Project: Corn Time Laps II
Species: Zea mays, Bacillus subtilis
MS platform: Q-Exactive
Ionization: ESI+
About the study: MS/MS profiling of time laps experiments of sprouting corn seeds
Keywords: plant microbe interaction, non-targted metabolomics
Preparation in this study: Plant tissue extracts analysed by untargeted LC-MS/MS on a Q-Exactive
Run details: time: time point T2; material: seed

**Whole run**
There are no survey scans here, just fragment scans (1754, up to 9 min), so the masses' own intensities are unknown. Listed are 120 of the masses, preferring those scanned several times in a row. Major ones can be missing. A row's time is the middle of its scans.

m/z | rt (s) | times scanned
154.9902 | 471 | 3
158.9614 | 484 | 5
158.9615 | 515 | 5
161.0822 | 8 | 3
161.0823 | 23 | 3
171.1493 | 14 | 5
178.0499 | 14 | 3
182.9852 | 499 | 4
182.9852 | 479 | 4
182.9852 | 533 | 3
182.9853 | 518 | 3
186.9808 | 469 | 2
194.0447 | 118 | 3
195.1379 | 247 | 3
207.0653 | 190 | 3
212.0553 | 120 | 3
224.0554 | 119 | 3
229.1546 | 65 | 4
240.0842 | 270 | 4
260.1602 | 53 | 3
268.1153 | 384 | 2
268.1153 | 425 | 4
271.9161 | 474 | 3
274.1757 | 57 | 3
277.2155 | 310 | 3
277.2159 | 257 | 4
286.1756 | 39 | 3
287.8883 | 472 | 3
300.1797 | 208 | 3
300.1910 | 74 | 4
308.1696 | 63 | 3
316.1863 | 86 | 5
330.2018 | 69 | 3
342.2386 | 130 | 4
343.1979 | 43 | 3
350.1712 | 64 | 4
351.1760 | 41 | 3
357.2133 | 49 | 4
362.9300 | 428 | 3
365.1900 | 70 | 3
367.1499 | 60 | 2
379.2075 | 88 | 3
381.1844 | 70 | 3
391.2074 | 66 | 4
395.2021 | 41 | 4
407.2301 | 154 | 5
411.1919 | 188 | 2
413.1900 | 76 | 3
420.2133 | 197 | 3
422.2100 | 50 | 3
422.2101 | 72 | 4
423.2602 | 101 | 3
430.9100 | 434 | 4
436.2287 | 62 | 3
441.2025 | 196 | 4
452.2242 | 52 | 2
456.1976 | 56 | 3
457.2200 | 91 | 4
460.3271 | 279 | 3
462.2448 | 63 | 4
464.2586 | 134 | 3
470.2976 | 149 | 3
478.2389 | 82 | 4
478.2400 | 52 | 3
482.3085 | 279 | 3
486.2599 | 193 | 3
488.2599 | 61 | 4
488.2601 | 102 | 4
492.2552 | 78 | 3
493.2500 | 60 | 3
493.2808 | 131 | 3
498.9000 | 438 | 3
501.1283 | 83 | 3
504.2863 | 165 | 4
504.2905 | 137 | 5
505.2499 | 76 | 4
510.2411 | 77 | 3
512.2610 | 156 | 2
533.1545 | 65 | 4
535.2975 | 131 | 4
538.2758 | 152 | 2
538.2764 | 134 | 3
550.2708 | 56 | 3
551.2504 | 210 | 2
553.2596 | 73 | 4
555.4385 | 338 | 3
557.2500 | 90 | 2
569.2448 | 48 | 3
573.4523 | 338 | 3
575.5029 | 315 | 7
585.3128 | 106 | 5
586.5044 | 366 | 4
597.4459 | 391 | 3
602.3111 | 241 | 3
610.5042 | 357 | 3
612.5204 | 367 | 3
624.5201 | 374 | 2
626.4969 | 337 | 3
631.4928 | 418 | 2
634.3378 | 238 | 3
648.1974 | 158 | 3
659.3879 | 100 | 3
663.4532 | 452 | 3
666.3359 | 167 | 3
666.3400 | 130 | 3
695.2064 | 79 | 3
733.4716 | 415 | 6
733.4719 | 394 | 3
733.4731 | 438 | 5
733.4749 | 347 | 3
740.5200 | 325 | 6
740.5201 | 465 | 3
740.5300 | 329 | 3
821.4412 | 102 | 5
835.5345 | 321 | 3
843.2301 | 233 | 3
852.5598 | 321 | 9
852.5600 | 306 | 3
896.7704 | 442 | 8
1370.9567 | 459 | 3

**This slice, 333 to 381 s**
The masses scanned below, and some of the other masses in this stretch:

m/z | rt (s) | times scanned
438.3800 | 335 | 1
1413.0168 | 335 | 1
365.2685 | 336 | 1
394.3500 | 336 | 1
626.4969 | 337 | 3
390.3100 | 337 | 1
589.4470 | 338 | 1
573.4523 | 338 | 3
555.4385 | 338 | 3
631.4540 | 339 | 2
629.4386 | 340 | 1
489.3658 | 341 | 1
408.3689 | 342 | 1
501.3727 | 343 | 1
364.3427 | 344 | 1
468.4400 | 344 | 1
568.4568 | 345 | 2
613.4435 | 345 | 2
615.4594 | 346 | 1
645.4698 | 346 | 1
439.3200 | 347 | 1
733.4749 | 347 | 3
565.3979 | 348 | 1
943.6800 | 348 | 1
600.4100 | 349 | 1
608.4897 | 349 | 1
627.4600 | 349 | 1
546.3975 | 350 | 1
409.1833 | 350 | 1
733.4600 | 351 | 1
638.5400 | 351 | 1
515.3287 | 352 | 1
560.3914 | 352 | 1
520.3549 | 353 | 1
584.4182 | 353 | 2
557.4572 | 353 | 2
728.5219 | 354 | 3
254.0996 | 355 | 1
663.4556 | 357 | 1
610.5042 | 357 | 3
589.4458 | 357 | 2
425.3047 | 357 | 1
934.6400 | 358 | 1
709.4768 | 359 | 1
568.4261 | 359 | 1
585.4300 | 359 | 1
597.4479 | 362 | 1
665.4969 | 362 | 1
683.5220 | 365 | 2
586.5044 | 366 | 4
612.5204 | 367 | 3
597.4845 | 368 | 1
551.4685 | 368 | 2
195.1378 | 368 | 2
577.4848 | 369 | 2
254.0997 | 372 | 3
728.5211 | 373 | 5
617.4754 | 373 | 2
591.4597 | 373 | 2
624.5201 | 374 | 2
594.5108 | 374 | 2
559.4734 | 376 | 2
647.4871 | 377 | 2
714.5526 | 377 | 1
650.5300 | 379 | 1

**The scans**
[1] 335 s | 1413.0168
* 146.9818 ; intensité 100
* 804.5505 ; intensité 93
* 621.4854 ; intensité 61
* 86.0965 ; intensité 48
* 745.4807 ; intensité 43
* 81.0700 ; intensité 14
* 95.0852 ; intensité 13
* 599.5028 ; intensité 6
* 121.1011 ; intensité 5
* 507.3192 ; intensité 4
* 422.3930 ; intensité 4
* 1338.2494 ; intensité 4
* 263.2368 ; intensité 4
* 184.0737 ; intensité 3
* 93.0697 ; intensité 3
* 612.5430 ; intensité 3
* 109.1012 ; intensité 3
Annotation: Low-mass fragments fit 95.0852 C7H11+, 86.0965 C5H12N+, 81.0700 C6H9+. No confident formula. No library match.

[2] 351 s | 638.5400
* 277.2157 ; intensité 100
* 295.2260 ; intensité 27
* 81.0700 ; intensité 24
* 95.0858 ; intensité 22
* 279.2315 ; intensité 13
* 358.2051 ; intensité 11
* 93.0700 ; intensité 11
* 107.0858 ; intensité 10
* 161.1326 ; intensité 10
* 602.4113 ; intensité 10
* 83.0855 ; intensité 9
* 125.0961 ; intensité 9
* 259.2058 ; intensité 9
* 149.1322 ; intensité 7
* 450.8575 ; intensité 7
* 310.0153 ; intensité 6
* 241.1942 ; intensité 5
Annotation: Low-mass fragments fit 161.1326 C12H17+, 149.1322 C11H17+, 107.0858 C8H11+, 95.0858 C7H11+, 93.0700 C7H9+, 83.0855 C6H11+, 81.0700 C6H9+. No confident formula. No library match.

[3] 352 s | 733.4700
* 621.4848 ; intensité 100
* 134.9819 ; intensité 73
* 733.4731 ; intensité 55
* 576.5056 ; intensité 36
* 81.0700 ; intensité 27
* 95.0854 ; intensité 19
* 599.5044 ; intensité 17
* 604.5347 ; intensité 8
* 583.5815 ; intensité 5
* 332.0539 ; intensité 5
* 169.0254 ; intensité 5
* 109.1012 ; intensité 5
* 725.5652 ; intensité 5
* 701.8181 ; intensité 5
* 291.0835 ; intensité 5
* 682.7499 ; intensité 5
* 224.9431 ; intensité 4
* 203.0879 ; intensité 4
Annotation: Best ion formula, uncertain: C40H69NaO8P+. The selected precursor is its M+2 isotope peak. (p = 0.59)

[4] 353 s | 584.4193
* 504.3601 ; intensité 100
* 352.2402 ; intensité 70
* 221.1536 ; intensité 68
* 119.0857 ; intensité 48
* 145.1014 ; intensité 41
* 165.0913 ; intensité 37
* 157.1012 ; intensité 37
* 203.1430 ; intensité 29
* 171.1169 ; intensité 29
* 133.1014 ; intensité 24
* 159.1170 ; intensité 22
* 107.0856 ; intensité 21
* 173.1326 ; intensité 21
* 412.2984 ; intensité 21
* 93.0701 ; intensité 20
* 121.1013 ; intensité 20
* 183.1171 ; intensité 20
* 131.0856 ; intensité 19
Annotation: Low-mass fragments fit 173.1326 C13H17+, 171.1169 C13H15+, 159.1170 C12H15+, 157.1012 C12H13+, 145.1014 C11H13+, 133.1014 C10H13+, 131.0856 C10H11+, 121.1013 C9H13+, 119.0857 C9H11+, 107.0856 C8H11+, 93.0701 C7H9+. No confident formula. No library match.

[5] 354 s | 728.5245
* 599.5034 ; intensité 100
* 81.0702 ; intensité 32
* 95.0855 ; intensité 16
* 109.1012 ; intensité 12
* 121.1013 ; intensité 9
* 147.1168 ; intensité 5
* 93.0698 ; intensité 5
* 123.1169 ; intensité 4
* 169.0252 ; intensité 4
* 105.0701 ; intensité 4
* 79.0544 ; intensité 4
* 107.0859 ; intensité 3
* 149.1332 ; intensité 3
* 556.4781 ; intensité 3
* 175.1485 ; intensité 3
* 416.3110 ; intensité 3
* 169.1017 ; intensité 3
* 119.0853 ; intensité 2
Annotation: Likely CCCCCC=CCC=CCCCCCCCC(=O)OCC(COP(=O)(O)OC)OC(=O)CCCCCCCC=CCC=CCCCCC or a close isomer (C40H71O8P, [M+NH4]+). (p = 0.73). Likely class: Glycerophospholipids.
Assigned peaks:
- 599.5034 C39H67O4+
- 169.0252 C4H10O5P+
- 147.1168 C11H15+
- 123.1169 C9H15+
- 121.1013 C9H13+
- 109.1012 C8H13+
- 105.0701 C8H9+
- 95.0855 C7H11+
- 93.0698 C7H9+
- 81.0702 C6H9+

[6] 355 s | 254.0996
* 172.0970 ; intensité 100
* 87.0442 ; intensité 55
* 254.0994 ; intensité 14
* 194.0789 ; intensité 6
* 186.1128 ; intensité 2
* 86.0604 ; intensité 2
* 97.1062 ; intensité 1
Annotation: [M+Na]+ of C10H17NO5; best candidate, uncertain: 2-[acetyl(2-acetyloxyethyl)amino]ethyl acetate, CC(=O)OCCN(CCOC(C)=O)C(C)=O. (p = 0.65). Likely class: Carboxylic acids and derivatives.
Assigned peaks:
- 254.0994 C10H17NNaO5+ (precursor)
- 194.0789 C8H13NNaO3+ (C2H4O2 lost)
- 172.0970 C8H14NO3+ (C2H3NaO2 lost)
- 87.0442 C4H7O2+ (C6H10NNaO3 lost)
Chance of each structure for C10H17NO5 [M+Na]+:
- 2-[acetyl(2-acetyloxyethyl)amino]ethyl acetate, CC(=O)OCCN(CCOC(C)=O)C(C)=O (0.65)
- not listed (0.35)

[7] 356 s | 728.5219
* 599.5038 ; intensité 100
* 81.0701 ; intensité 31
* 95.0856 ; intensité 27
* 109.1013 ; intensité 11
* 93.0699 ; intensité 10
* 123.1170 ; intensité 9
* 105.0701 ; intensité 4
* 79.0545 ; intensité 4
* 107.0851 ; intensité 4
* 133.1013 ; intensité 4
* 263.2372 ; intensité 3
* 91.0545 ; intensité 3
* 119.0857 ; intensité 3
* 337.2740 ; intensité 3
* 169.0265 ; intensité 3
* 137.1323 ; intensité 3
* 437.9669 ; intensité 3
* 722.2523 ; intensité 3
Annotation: Likely CCCCCC=CCC=CCCCCCCCC(=O)OCC(COP(=O)(O)OC)OC(=O)CCCCCCCC=CCC=CCCCCC or a close isomer (C40H71O8P, [M+NH4]+). (p = 0.74). Likely class: Glycerophospholipids.
Assigned peaks:
- 599.5038 C39H67O4+
- 123.1170 C9H15+
- 109.1013 C8H13+
- 95.0856 C7H11+
- 93.0699 C7H9+
- 81.0701 C6H9+

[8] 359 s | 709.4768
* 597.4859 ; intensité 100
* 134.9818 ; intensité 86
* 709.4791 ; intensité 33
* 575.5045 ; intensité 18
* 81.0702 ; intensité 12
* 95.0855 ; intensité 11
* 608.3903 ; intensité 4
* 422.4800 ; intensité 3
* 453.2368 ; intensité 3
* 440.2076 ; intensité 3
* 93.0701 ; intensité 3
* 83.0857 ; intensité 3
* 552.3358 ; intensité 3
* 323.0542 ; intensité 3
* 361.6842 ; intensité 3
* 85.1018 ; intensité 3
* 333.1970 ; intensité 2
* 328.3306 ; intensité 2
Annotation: C38H71NaO8P+; most likely C38H71O8P as [M+Na]+. No structure assigned. (p = 0.98). Likely class: Glycerophospholipids.
Assigned peaks:
- 709.4791 C38H71NaO8P+ (precursor)
- 134.9818 CH5NaO4P+
- 95.0855 C7H11+
- 81.0702 C6H9+

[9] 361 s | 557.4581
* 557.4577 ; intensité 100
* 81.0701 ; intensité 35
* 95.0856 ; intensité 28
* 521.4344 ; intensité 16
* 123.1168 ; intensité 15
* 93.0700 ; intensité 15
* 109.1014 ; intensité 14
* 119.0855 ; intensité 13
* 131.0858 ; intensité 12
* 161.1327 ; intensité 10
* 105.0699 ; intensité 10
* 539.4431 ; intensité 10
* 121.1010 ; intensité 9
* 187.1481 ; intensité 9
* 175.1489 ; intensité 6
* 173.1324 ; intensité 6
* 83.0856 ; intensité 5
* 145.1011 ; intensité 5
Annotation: Best ion formula, uncertain: C36H61O4+. (p = 0.70).
Assigned peaks:
- 557.4577 C36H61O4+ (precursor)
- 539.4431 C36H59O3+ (H2O lost)
- 521.4344 C36H57O2+ (2 H2O lost)
- 187.1481 C14H19+
- 175.1489 C13H19+
- 173.1324 C13H17+
- 161.1327 C12H17+
- 145.1011 C11H13+
- 131.0858 C10H11+
- 123.1168 C9H15+
- 121.1010 C9H13+
- 119.0855 C9H11+
- 109.1014 C8H13+
- 105.0699 C8H9+
- 95.0856 C7H11+
- 93.0700 C7H9+
- 83.0856 C6H11+
- 81.0701 C6H9+

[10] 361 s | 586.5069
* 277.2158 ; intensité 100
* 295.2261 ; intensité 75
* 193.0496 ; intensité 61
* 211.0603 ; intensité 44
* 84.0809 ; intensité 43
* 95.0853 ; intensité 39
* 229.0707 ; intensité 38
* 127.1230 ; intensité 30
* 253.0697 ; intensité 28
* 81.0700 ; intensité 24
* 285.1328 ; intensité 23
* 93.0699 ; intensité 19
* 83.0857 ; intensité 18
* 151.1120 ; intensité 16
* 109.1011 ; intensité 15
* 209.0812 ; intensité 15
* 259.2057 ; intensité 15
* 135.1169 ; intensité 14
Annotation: Best ion formula, uncertain: C34H68NO6+. A better scan would help confirm this. (p = 0.75).
Assigned peaks:
- 295.2261 C18H31O3+
- 277.2158 C18H29O2+
- 259.2057 C18H27O+
- 209.0812 C11H13O4+
- 151.1120 C10H15O+
- 135.1169 C10H15+
- 109.1011 C8H13+
- 95.0853 C7H11+
- 93.0699 C7H9+
- 83.0857 C6H11+
- 81.0700 C6H9+

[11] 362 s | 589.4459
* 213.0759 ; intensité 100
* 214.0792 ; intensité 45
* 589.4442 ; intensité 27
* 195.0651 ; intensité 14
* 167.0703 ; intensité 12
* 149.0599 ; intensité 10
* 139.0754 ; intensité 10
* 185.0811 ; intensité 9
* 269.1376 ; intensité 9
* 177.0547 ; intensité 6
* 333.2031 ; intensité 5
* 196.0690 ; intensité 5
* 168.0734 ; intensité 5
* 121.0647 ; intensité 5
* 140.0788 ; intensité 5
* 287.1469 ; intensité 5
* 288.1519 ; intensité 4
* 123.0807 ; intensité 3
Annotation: Best ion formula, uncertain: C34H62NaO6+. A better scan would help confirm this. (p = 0.64).
Assigned peaks:
- 589.4442 C34H62NaO6+ (precursor)
- 333.2031 C18H30NaO4+
- 213.0759 C10H13O5+
- 195.0651 C10H11O4+
- 185.0811 C9H13O4+
- 177.0547 C10H9O3+
- 167.0703 C9H11O3+
- 149.0599 C9H9O2+
- 139.0754 C8H11O2+
- 121.0647 C8H9O+

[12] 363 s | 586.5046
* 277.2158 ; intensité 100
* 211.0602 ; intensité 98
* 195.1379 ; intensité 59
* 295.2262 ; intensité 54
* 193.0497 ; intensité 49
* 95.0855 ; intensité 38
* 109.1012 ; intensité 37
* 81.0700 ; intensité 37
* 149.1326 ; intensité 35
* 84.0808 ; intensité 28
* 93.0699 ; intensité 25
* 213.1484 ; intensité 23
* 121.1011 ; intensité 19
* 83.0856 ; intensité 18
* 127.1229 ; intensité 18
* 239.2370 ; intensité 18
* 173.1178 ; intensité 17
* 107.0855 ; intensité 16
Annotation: Best ion formula, uncertain: C34H68NO6+. A better scan would help confirm this. (p = 0.78).
Assigned peaks:
- 295.2262 C18H31O3+
- 277.2158 C18H29O2+
- 239.2370 C16H31O+
- 213.1484 C12H21O3+
- 195.1379 C12H19O2+
- 173.1178 C9H17O3+
- 149.1326 C11H17+
- 121.1011 C9H13+
- 109.1012 C8H13+
- 107.0855 C8H11+
- 95.0855 C7H11+
- 93.0699 C7H9+
- 83.0856 C6H11+
- 81.0700 C6H9+

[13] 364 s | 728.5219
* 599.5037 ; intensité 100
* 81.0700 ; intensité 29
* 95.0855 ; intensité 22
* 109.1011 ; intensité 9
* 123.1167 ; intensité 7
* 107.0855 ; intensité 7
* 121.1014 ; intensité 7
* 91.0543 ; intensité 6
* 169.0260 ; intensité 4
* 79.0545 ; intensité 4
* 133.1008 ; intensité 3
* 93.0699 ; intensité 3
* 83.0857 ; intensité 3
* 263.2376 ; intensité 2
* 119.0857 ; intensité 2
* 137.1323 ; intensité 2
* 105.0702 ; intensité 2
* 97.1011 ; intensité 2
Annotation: Likely CCCCCC=CCC=CCCCCCCCC(=O)OCC(COP(=O)(O)OC)OC(=O)CCCCCCCC=CCC=CCCCCC or a close isomer (C40H71O8P, [M+NH4]+). (p = 0.74). Likely class: Glycerophospholipids.
Assigned peaks:
- 599.5037 C39H67O4+
- 123.1167 C9H15+
- 121.1014 C9H13+
- 109.1011 C8H13+
- 107.0855 C8H11+
- 95.0855 C7H11+
- 91.0543 C7H7+
- 81.0700 C6H9+

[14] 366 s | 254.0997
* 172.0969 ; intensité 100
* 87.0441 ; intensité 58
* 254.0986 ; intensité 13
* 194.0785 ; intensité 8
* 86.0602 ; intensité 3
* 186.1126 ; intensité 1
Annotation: [M+Na]+ of C10H17NO5; best candidate, uncertain: 2-[acetyl(2-acetyloxyethyl)amino]ethyl acetate, CC(=O)OCCN(CCOC(C)=O)C(C)=O. (p = 0.65). Likely class: Carboxylic acids and derivatives.
Assigned peaks:
- 254.0986 C10H17NNaO5+ (precursor)
- 194.0785 C8H13NNaO3+ (C2H4O2 lost)
- 172.0969 C8H14NO3+ (C2H3NaO2 lost)
- 87.0441 C4H7O2+ (C6H10NNaO3 lost)
Chance of each structure for C10H17NO5 [M+Na]+:
- 2-[acetyl(2-acetyloxyethyl)amino]ethyl acetate, CC(=O)OCCN(CCOC(C)=O)C(C)=O (0.65)
- not listed (0.35)

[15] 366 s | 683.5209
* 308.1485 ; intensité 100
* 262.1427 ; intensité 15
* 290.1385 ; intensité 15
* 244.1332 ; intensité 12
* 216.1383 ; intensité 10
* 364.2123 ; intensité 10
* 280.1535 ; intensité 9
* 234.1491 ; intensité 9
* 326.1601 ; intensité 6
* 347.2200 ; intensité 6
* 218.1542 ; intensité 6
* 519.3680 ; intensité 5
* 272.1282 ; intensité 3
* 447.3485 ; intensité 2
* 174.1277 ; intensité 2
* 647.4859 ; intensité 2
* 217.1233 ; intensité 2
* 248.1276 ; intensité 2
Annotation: Best ion formula, uncertain: C38H71N2O8+. (p = 0.58).
Assigned peaks:
- 364.2123 C20H30NO5+
- 326.1601 C16H24NO6+
- 308.1485 C16H22NO5+
- 290.1385 C16H20NO4+
- 280.1535 C15H22NO4+
- 262.1427 C15H20NO3+
- 244.1332 C15H18NO2+
- 234.1491 C14H20NO2+
- 218.1542 C14H20NO+
- 216.1383 C14H18NO+

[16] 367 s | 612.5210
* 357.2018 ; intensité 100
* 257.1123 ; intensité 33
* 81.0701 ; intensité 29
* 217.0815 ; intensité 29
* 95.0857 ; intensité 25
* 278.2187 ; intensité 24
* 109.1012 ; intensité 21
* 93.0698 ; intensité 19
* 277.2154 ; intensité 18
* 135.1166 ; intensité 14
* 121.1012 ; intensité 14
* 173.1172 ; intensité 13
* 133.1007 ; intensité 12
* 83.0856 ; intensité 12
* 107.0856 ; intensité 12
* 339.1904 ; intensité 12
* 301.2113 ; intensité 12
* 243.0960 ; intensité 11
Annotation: Best ion formula, uncertain: C36H70NO6+. A better scan would help confirm this. Some main peaks are unassigned, so the spectrum may be mixed.

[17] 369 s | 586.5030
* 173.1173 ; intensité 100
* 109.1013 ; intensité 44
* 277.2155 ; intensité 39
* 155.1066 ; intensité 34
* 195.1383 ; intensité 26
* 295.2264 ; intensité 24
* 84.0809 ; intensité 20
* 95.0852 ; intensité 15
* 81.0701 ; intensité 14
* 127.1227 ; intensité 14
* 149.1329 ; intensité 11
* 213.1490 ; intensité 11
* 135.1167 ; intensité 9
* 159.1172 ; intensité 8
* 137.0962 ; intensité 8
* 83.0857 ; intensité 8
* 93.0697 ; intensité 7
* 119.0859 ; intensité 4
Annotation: Best ion formula, uncertain: C34H68NO6+. (p = 0.88). Likely class: Fatty Acyls. A better scan would help confirm this.
Assigned peaks:
- 295.2264 C18H31O3+
- 277.2155 C18H29O2+
- 213.1490 C12H21O3+
- 195.1383 C12H19O2+
- 173.1173 C9H17O3+
- 159.1172 C12H15+
- 155.1066 C9H15O2+
- 149.1329 C11H17+
- 137.0962 C9H13O+
- 135.1167 C10H15+
- 109.1013 C8H13+
- 95.0852 C7H11+
- 93.0697 C7H9+
- 83.0857 C6H11+
- 81.0701 C6H9+

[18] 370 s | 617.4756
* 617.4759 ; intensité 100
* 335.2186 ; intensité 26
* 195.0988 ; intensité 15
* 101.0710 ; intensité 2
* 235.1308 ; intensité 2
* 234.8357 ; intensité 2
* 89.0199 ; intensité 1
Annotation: Best ion formula, uncertain: C36H66NaO6+. A better scan would help confirm this. (p = 0.85).
Assigned peaks:
- 617.4759 C36H66NaO6+ (precursor)
- 335.2186 C18H32NaO4+
- 235.1308 C12H20NaO3+
- 195.0988 C9H16NaO3+
Chance of each structure for C36H66O6 [M+Na]+:
- CCCCCCCCC=CCCCCCCCC(=O)OC1CC(=O)OC(CCCCC(C)CC(C)(O)CCC(C)O)C1 (in silico) (0.06)
- not listed (0.94)

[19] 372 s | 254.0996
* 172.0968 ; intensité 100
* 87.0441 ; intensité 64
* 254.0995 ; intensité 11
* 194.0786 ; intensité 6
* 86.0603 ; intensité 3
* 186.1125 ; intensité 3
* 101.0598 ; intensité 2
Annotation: [M+Na]+ of C10H17NO5; best candidate, uncertain: 2-[acetyl(2-acetyloxyethyl)amino]ethyl acetate, CC(=O)OCCN(CCOC(C)=O)C(C)=O. (p = 0.65). Likely class: Carboxylic acids and derivatives.
Assigned peaks:
- 254.0995 C10H17NNaO5+ (precursor)
- 194.0786 C8H13NNaO3+ (C2H4O2 lost)
- 172.0968 C8H14NO3+ (C2H3NaO2 lost)
- 87.0441 C4H7O2+ (C6H10NNaO3 lost)
Chance of each structure for C10H17NO5 [M+Na]+:
- 2-[acetyl(2-acetyloxyethyl)amino]ethyl acetate, CC(=O)OCCN(CCOC(C)=O)C(C)=O (0.65)
- not listed (0.35)

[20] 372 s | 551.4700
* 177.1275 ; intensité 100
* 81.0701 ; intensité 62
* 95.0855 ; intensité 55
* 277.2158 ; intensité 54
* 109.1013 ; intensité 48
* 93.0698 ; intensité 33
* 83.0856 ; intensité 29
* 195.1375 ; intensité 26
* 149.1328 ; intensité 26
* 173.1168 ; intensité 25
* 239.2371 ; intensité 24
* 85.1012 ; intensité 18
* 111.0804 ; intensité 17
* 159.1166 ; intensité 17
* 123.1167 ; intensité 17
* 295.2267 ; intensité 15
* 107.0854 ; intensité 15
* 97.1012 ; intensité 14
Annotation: Best ion formula, uncertain: C34H63O5+. (p = 0.68).
Assigned peaks:
- 295.2267 C18H31O3+
- 277.2158 C18H29O2+
- 239.2371 C16H31O+
- 195.1375 C12H19O2+
- 177.1275 C12H17O+
- 173.1168 C9H17O3+
- 159.1166 C12H15+
- 149.1328 C11H17+
- 123.1167 C9H15+
- 111.0804 C7H11O+
- 109.1013 C8H13+
- 107.0854 C8H11+
- 97.1012 C7H13+
- 95.0855 C7H11+
- 93.0698 C7H9+
- 85.1012 C6H13+
- 83.0856 C6H11+
- 81.0701 C6H9+

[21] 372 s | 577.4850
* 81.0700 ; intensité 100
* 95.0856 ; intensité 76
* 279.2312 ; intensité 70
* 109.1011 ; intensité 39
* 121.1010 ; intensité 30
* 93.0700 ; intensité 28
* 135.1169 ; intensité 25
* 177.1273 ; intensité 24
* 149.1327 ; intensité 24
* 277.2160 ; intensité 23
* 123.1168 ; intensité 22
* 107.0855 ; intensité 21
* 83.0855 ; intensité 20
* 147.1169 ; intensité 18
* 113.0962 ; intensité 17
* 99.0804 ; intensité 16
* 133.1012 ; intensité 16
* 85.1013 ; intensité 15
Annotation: Best ion formula, uncertain: C36H65O5+. A better scan would help confirm this. (p = 0.84).
Assigned peaks:
- 279.2312 C18H31O2+
- 277.2160 C18H29O2+
- 177.1273 C12H17O+
- 149.1327 C11H17+
- 147.1169 C11H15+
- 135.1169 C10H15+
- 133.1012 C10H13+
- 123.1168 C9H15+
- 121.1010 C9H13+
- 113.0962 C7H13O+
- 109.1011 C8H13+
- 107.0855 C8H11+
- 99.0804 C6H11O+
- 95.0856 C7H11+
- 93.0700 C7H9+
- 85.1013 C6H13+
- 83.0855 C6H11+
- 81.0700 C6H9+

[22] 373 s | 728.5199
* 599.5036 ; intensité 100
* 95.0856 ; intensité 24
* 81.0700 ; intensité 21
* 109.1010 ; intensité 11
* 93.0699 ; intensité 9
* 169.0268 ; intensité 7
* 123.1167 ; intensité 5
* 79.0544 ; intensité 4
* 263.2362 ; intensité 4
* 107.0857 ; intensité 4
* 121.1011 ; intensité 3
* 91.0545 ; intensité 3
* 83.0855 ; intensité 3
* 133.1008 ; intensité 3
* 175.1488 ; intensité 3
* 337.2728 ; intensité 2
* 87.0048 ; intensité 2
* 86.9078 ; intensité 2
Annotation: Likely CCCCCC=CCC=CCCCCCCCC(=O)OCC(COP(=O)(O)OC)OC(=O)CCCCCCCC=CCC=CCCCCC or a close isomer (C40H71O8P, [M+NH4]+). (p = 0.73). Likely class: Glycerophospholipids.
Assigned peaks:
- 599.5036 C39H67O4+
- 169.0268 C4H10O5P+
- 123.1167 C9H15+
- 109.1010 C8H13+
- 95.0856 C7H11+
- 93.0699 C7H9+
- 81.0700 C6H9+
- 79.0544 C6H7+

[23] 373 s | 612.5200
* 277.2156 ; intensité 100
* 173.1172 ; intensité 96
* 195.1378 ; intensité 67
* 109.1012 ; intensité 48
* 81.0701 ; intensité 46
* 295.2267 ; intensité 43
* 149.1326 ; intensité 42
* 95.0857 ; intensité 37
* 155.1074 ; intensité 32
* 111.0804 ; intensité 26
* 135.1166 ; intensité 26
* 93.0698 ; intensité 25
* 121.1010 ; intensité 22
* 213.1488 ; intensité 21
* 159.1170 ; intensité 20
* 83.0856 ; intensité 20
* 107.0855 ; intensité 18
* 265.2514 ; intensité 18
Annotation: Best ion formula, uncertain: C36H70NO6+. (p = 0.65).
Assigned peaks:
- 295.2267 C18H31O3+
- 277.2156 C18H29O2+
- 265.2514 C18H33O+
- 213.1488 C12H21O3+
- 195.1378 C12H19O2+
- 173.1172 C9H17O3+
- 159.1170 C12H15+
- 155.1074 C9H15O2+
- 149.1326 C11H17+
- 135.1166 C10H15+
- 121.1010 C9H13+
- 111.0804 C7H11O+
- 109.1012 C8H13+
- 107.0855 C8H11+
- 95.0857 C7H11+
- 93.0698 C7H9+
- 83.0856 C6H11+
- 81.0701 C6H9+

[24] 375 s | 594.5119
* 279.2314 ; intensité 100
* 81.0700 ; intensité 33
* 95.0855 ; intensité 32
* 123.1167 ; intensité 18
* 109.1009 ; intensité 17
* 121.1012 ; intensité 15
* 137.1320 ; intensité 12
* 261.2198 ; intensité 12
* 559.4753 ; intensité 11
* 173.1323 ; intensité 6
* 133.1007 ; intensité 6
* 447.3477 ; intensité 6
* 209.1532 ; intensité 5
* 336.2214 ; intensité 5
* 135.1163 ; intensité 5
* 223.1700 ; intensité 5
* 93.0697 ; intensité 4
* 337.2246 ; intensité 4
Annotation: Best ion formula, uncertain: C36H68NO5+. (p = 0.51).
Assigned peaks:
- 559.4753 C36H63O4+ (H2O + NH3 lost)
- 279.2314 C18H31O2+
- 261.2198 C18H29O+
- 223.1700 C14H23O2+
- 209.1532 C13H21O2+
- 173.1323 C13H17+
- 137.1320 C10H17+
- 135.1163 C10H15+
- 133.1007 C10H13+
- 123.1167 C9H15+
- 121.1012 C9H13+
- 109.1009 C8H13+
- 95.0855 C7H11+
- 81.0700 C6H9+

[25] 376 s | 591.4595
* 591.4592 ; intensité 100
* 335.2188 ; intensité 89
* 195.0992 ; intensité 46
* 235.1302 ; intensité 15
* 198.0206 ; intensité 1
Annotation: Best ion formula, uncertain: C34H64NaO6+. This ion alone may not settle the call. (p = 0.67).
Assigned peaks:
- 591.4592 C34H64NaO6+ (precursor)
- 335.2188 C18H32NaO4+
- 235.1302 C12H20NaO3+
- 195.0992 C9H16NaO3+

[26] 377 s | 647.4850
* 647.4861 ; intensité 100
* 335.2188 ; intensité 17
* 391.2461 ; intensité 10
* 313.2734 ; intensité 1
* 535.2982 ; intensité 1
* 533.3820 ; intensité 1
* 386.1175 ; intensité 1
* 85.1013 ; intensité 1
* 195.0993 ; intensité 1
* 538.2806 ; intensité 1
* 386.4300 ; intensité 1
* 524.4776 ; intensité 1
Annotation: C37H68NaO7+; most likely C37H68O7 as [M+Na]+. No structure assigned. (p = 0.79). Likely class: Glycerolipids.
Assigned peaks:
- 647.4861 C37H68NaO7+ (precursor)
- 533.3820 C30H54NaO6+ (C7H14O lost)
- 391.2461 C21H36NaO5+
- 335.2188 C18H32NaO4+
- 313.2734 C19H37O3+
- 195.0993 C9H16NaO3+
- 85.1013 C6H13+

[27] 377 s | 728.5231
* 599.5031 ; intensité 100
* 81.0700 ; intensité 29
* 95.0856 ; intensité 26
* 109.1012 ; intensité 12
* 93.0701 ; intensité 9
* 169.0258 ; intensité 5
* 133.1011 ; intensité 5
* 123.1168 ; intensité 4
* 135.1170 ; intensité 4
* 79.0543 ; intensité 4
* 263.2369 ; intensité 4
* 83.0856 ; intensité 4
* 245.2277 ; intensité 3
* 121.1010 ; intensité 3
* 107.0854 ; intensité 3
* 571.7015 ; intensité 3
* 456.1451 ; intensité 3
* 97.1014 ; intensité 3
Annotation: Likely CCCCCC=CCC=CCCCCCCCC(=O)OCC(COP(=O)(O)OC)OC(=O)CCCCCCCC=CCC=CCCCCC or a close isomer (C40H71O8P, [M+NH4]+). (p = 0.74). Likely class: Glycerophospholipids.
Assigned peaks:
- 599.5031 C39H67O4+
- 169.0258 C4H10O5P+
- 135.1170 C10H15+
- 133.1011 C10H13+
- 123.1168 C9H15+
- 109.1012 C8H13+
- 95.0856 C7H11+
- 93.0701 C7H9+
- 81.0700 C6H9+

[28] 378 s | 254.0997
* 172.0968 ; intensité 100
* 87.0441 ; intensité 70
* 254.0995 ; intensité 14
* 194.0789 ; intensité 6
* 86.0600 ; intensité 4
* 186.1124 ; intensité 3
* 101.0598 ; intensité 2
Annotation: [M+Na]+ of C10H17NO5; best candidate, uncertain: 2-[acetyl(2-acetyloxyethyl)amino]ethyl acetate, CC(=O)OCCN(CCOC(C)=O)C(C)=O. (p = 0.65). Likely class: Carboxylic acids and derivatives.
Assigned peaks:
- 254.0995 C10H17NNaO5+ (precursor)
- 194.0789 C8H13NNaO3+ (C2H4O2 lost)
- 172.0968 C8H14NO3+ (C2H3NaO2 lost)
- 87.0441 C4H7O2+ (C6H10NNaO3 lost)
- 86.0600 C4H8NO+ (C6H9NaO4 lost)
Chance of each structure for C10H17NO5 [M+Na]+:
- 2-[acetyl(2-acetyloxyethyl)amino]ethyl acetate, CC(=O)OCCN(CCOC(C)=O)C(C)=O (0.65)
- not listed (0.35)

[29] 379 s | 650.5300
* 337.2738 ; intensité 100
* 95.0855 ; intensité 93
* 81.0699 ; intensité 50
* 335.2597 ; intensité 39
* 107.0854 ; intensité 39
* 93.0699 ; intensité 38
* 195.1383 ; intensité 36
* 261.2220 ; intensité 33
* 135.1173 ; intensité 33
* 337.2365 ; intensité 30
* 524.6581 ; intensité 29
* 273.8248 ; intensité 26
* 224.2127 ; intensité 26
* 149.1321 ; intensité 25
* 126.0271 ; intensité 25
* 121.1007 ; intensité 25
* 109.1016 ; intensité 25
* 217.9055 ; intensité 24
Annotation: Best ion formula, uncertain: C39H72NO6+.
Assigned peaks:
- 337.2738 C21H37O3+
- 337.2365 C20H33O4+
- 335.2597 C21H35O3+
- 261.2220 C18H29O+
- 195.1383 C12H19O2+
- 149.1321 C11H17+
- 135.1173 C10H15+
- 121.1007 C9H13+
- 109.1016 C8H13+
- 107.0854 C8H11+
- 95.0855 C7H11+
- 93.0699 C7H9+
- 81.0699 C6H9+

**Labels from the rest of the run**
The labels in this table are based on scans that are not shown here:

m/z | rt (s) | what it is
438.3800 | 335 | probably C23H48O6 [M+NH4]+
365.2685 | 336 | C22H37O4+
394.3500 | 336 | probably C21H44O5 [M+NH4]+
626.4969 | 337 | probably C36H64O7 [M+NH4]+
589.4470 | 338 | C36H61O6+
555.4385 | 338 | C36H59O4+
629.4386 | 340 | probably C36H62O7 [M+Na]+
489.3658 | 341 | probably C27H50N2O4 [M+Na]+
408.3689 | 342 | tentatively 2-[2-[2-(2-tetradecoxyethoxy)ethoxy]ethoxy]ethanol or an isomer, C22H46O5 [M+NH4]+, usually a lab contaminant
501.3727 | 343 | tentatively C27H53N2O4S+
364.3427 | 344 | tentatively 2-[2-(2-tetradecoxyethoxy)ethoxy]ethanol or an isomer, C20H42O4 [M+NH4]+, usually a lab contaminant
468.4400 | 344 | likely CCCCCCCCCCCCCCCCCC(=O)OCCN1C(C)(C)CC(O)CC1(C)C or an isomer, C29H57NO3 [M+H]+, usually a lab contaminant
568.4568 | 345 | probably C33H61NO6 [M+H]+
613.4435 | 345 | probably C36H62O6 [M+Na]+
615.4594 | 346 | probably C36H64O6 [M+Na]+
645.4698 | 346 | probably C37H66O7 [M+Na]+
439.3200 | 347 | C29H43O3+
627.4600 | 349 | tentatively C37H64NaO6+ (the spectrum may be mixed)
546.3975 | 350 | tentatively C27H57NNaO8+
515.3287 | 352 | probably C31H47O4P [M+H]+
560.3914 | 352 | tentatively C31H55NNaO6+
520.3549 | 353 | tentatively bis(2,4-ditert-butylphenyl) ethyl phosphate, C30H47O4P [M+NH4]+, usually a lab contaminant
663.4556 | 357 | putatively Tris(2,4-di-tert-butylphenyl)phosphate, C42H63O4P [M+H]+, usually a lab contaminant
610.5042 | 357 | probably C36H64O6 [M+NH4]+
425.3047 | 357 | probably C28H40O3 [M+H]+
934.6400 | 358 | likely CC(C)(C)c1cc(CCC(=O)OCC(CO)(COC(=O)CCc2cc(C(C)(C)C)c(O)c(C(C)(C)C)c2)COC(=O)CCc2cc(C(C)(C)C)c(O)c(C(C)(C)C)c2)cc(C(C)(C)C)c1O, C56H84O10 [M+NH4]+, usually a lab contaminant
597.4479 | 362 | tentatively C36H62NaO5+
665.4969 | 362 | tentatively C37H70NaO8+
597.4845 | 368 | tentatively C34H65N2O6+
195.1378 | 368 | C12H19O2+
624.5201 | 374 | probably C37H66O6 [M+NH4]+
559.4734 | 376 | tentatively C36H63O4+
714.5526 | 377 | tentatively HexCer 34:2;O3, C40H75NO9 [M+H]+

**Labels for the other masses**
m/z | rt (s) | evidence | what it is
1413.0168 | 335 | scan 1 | not assigned
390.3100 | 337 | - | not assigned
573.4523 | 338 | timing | probably [M+H-2H2O]+ of the molecule that gives 626.4969 (C36H64O7)
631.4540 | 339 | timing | probably [M+Na]+ of the molecule that gives 626.4969 (C36H64O7)
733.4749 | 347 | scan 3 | perhaps an isotope peak of C40H69NaO8P+
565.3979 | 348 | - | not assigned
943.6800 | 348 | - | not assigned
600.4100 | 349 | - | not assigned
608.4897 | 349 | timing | probably [M+NH4]+ of the molecule that gives 613.4435 (C36H62O6)
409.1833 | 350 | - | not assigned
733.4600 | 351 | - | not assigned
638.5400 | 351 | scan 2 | not assigned
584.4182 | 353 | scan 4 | not assigned
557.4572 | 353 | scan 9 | tentatively C36H61O4+
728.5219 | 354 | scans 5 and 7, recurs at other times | likely CCCCCC=CCC=CCCCCCCCC(=O)OCC(COP(=O)(O)OC)OC(=O)CCCCCCCC=CCC=CCCCCC or an isomer, C40H71O8P [M+NH4]+ (perhaps background, or a peak's tail)
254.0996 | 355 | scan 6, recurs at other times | tentatively 2-[acetyl(2-acetyloxyethyl)amino]ethyl acetate, C10H17NO5 [M+Na]+, usually a lab contaminant (perhaps background, or a peak's tail)
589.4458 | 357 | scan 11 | tentatively C34H62NaO6+
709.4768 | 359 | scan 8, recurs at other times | probably C38H71O8P [M+Na]+ (perhaps background, or a peak's tail)
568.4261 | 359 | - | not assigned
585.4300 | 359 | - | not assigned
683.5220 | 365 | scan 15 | tentatively C38H71N2O8+
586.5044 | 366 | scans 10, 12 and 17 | tentatively C34H68NO6+
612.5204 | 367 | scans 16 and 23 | tentatively C36H70NO6+ (the spectrum may be mixed)
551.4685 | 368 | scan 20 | tentatively C34H63O5+
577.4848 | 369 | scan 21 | tentatively C36H65O5+
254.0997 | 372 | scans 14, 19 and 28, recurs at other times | tentatively 2-[acetyl(2-acetyloxyethyl)amino]ethyl acetate, C10H17NO5 [M+Na]+, usually a lab contaminant (perhaps background, or a peak's tail)
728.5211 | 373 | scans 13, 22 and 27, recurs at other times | likely CCCCCC=CCC=CCCCCCCCC(=O)OCC(COP(=O)(O)OC)OC(=O)CCCCCCCC=CCC=CCCCCC or an isomer, C40H71O8P [M+NH4]+ (perhaps background, or a peak's tail)
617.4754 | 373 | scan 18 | tentatively C36H66NaO6+
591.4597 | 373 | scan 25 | tentatively C34H64NaO6+
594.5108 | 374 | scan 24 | tentatively C36H68NO5+
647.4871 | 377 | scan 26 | probably C37H68O7 [M+Na]+
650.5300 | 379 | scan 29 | tentatively C39H72NO6+

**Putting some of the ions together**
- At 337 s, 3 masses probably come from one molecule, C36H64O7: 626.4969 [M+NH4]+, 631.4540 [M+Na]+ and 573.4523 [M+H-2H2O]+.
- At 345 s, 2 masses probably come from one molecule, C36H62O6: 613.4435 [M+Na]+ and 608.4897 [M+NH4]+.